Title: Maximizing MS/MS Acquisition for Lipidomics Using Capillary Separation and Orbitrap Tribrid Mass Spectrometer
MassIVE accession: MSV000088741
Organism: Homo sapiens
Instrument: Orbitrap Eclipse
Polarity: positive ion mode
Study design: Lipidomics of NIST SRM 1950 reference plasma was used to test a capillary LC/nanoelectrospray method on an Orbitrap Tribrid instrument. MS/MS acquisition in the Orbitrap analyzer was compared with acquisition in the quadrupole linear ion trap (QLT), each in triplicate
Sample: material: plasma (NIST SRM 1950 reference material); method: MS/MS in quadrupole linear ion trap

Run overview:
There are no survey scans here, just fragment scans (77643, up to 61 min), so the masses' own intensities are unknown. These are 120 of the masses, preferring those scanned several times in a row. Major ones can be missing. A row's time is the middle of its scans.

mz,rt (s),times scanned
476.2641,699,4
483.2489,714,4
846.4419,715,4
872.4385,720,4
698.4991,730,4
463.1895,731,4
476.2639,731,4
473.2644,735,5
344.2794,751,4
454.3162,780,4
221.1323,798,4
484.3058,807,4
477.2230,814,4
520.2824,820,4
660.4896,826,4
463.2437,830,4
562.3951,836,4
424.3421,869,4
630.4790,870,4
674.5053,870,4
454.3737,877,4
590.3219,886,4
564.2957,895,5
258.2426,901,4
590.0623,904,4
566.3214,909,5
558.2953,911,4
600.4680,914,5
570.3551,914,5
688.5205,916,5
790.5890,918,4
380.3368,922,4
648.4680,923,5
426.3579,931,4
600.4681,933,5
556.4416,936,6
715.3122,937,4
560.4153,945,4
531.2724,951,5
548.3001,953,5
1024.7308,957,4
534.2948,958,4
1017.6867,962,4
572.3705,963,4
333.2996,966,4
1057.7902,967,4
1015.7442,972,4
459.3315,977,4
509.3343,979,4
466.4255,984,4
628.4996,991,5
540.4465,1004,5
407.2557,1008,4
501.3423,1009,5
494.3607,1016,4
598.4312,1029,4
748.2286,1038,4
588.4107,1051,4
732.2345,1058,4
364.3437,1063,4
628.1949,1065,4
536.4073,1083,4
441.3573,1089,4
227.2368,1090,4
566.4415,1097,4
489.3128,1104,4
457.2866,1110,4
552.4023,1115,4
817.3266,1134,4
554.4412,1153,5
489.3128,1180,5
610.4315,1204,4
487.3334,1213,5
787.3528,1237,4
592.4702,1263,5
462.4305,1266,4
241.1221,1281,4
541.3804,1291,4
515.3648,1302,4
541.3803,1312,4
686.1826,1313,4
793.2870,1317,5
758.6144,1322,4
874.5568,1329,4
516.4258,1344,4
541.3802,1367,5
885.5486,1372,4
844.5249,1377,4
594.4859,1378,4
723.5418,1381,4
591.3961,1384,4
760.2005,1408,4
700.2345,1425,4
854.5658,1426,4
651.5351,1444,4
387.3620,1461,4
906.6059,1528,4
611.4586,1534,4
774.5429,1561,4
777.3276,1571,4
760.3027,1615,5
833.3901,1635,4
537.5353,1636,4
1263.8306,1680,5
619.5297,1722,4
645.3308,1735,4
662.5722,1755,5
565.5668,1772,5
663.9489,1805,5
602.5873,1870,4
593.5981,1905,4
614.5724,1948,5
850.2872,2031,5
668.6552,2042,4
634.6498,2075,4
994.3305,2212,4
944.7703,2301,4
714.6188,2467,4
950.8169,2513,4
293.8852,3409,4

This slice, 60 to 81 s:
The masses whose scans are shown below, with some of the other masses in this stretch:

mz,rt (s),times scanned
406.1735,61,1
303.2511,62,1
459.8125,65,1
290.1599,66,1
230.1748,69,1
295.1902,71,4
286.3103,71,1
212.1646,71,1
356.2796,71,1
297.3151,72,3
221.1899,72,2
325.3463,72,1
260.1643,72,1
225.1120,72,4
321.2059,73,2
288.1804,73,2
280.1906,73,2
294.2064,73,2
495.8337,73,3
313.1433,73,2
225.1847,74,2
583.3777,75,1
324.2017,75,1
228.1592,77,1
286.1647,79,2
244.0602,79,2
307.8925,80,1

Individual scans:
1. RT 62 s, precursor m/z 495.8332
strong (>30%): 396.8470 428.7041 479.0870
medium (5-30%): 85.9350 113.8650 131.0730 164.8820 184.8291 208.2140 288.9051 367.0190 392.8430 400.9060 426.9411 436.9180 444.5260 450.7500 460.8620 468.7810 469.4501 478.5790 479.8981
Reads as inorganic or metal-containing ion.

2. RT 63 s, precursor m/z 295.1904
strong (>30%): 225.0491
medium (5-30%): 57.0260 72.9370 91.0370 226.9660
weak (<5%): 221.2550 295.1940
Reads as siloxane background ion. This scan alone may not settle the call.

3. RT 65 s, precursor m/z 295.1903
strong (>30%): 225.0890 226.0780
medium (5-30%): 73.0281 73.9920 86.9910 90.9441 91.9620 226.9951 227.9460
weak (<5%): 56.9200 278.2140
Tentative composition C17H27O4+. Some main peaks are unassigned, so the spectrum may be mixed.

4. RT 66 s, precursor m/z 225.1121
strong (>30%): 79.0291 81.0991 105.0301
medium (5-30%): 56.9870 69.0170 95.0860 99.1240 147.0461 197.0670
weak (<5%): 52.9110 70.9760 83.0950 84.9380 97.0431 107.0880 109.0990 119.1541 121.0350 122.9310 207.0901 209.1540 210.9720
Ion formula C12H17O4+; adduct and structure open. This scan alone may not settle the call.

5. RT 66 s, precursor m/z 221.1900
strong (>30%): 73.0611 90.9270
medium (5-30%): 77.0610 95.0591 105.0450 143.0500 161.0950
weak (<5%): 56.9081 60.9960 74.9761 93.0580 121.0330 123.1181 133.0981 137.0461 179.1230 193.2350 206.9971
Reads as siloxane background ion. This scan alone may not settle the call.

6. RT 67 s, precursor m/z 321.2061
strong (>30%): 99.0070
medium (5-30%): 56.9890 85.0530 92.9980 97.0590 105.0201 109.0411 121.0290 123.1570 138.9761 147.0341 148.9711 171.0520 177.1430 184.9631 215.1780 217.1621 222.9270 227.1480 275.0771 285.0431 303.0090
Tentative composition C19H29O4+.
Annotated peaks:
99.0070 = C4H3O3+
121.0290 = C7H5O2+
215.1780 = C16H23+

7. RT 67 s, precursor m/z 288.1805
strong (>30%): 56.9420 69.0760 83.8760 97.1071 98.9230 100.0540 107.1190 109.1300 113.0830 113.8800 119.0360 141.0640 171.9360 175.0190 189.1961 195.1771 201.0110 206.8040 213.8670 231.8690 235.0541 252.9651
Tentative composition C14H26NO5+. Some main peaks are unassigned, so the spectrum may be mixed.

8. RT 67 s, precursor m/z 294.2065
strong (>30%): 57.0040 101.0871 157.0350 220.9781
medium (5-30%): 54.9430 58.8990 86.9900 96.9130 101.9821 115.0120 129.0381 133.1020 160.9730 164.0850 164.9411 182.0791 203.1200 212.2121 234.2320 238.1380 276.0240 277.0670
Tentative composition C17H28NO3+. Some main peaks are unassigned, so the spectrum may be mixed.

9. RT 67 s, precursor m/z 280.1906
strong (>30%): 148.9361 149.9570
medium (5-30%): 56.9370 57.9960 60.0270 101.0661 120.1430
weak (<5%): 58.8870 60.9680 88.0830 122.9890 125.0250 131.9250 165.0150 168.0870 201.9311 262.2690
Tentative composition C16H26NO3+. Some main peaks are unassigned, so the spectrum may be mixed.

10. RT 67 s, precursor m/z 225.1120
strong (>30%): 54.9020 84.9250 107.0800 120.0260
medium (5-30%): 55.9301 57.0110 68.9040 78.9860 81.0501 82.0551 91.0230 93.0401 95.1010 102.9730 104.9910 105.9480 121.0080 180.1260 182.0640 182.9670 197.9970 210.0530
Ion formula C12H17O4+; adduct and structure open. This scan alone may not settle the call. Some main peaks are unassigned, so the spectrum may be mixed.

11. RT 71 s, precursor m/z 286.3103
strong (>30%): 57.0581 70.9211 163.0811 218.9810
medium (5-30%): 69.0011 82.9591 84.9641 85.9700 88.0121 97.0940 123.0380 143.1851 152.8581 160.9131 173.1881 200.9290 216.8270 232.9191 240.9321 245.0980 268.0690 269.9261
Tentative composition C18H40NO+. Some main peaks are unassigned, so the spectrum may be mixed.

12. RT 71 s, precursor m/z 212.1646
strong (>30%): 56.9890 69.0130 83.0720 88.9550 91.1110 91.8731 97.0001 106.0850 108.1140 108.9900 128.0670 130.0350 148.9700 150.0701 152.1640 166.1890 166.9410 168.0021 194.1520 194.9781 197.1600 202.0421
Tentative composition C12H22NO2+.

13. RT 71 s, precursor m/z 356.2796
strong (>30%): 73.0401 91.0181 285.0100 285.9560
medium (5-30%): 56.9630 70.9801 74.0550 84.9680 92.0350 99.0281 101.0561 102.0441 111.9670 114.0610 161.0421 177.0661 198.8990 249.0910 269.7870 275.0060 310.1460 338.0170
Tentative composition C20H38NO4+. Another ion of the same compound would help confirm this. Some main peaks are unassigned, so the spectrum may be mixed.

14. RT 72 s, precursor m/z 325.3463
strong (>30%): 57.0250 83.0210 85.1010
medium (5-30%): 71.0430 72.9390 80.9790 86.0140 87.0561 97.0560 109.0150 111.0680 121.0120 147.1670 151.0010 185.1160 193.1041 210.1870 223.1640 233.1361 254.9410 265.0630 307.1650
Unassigned.

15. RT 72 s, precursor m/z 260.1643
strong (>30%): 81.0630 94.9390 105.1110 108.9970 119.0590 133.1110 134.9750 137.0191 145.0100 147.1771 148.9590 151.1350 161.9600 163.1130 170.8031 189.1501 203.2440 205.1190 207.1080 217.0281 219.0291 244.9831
Tentative composition C16H22NO2+. Some main peaks are unassigned, so the spectrum may be mixed.

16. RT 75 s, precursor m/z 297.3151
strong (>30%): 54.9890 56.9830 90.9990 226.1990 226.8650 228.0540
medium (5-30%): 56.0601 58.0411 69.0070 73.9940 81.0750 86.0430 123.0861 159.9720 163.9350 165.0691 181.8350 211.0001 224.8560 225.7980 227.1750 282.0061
No annotation.

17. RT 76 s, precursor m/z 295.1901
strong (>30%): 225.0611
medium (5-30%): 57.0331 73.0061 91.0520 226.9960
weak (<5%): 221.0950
Reads as siloxane background ion. This scan alone may not settle the call.

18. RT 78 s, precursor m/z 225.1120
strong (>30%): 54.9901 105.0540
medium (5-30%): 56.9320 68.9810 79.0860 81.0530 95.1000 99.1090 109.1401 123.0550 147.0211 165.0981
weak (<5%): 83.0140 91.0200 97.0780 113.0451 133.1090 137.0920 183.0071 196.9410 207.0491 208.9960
Ion formula C12H17O4+; adduct and structure open. This scan alone may not settle the call.

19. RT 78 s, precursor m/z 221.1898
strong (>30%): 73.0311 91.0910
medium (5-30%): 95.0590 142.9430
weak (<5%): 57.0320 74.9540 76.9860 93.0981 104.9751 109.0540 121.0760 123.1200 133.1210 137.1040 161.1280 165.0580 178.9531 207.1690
Reads as siloxane background ion. This scan alone may not settle the call.

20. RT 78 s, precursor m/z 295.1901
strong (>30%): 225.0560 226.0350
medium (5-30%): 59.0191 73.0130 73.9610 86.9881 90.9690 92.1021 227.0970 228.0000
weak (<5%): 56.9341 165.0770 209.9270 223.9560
Reads as siloxane background ion. This scan alone may not settle the call.

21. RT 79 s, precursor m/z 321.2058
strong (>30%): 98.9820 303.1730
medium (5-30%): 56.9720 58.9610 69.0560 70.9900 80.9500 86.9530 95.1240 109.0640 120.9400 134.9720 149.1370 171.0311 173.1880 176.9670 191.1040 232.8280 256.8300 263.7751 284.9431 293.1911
Unknown.

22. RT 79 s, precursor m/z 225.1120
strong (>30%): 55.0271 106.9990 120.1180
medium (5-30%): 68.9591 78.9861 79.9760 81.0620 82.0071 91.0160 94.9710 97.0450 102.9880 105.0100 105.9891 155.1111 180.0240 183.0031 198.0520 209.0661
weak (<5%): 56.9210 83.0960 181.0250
Ion formula C12H17O4+; adduct and structure open. This scan alone may not settle the call. Some main peaks are unassigned, so the spectrum may be mixed.

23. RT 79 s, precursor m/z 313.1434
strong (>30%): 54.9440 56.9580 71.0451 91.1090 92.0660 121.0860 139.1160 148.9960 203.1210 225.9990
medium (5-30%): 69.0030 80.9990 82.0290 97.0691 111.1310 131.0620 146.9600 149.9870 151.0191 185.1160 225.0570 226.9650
Tentative composition C19H21O4+. Some main peaks are unassigned, so the spectrum may be mixed.

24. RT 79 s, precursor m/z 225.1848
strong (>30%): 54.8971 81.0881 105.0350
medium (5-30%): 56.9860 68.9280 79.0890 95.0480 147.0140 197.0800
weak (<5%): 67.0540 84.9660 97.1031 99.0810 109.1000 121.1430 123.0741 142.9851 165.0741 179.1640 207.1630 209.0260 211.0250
Ion formula C14H25O2+; adduct and structure open. This scan alone may not settle the call.

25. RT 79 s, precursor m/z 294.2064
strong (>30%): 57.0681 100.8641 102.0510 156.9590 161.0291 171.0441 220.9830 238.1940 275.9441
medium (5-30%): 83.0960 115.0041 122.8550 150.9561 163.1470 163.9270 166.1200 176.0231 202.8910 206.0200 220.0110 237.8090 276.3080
Tentative composition C17H28NO3+. Some main peaks are unassigned, so the spectrum may be mixed.

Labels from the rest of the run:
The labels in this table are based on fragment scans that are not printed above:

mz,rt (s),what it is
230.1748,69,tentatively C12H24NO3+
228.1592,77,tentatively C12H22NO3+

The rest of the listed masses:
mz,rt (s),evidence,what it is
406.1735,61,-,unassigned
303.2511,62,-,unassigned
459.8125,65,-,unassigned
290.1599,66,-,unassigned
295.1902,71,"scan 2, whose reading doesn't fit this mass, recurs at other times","unassigned (perhaps background, or a peak's tail)"
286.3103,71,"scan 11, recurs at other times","tentatively C18H40NO+ (the spectrum may be mixed) (perhaps background, or a peak's tail)"
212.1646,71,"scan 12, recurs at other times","tentatively C12H22NO2+ (perhaps background, or a peak's tail)"
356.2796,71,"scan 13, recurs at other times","tentatively C20H38NO4+ (the spectrum may be mixed) (perhaps background, or a peak's tail)"
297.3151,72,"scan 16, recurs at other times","unassigned (perhaps background, or a peak's tail)"
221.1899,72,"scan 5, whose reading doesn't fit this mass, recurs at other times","unassigned (perhaps background, or a peak's tail)"
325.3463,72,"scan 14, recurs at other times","unassigned (perhaps background, or a peak's tail)"
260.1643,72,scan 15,tentatively C16H22NO2+ (the spectrum may be mixed)
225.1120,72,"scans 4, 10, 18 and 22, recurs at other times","probably C12H17O4+ (perhaps background, or a peak's tail)"
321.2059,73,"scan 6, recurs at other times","tentatively C19H29O4+ (perhaps background, or a peak's tail)"
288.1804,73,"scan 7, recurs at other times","tentatively C14H26NO5+ (the spectrum may be mixed) (perhaps background, or a peak's tail)"
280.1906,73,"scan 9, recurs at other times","tentatively C16H26NO3+ (the spectrum may be mixed) (perhaps background, or a peak's tail)"
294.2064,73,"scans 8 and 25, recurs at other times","tentatively C17H28NO3+ (the spectrum may be mixed) (perhaps background, or a peak's tail)"
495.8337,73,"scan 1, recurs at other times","probably an inorganic or metal-containing ion (perhaps background, or a peak's tail)"
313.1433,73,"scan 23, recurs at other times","tentatively C19H21O4+ (the spectrum may be mixed) (perhaps background, or a peak's tail)"
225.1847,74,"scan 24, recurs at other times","probably C14H25O2+ (perhaps background, or a peak's tail)"
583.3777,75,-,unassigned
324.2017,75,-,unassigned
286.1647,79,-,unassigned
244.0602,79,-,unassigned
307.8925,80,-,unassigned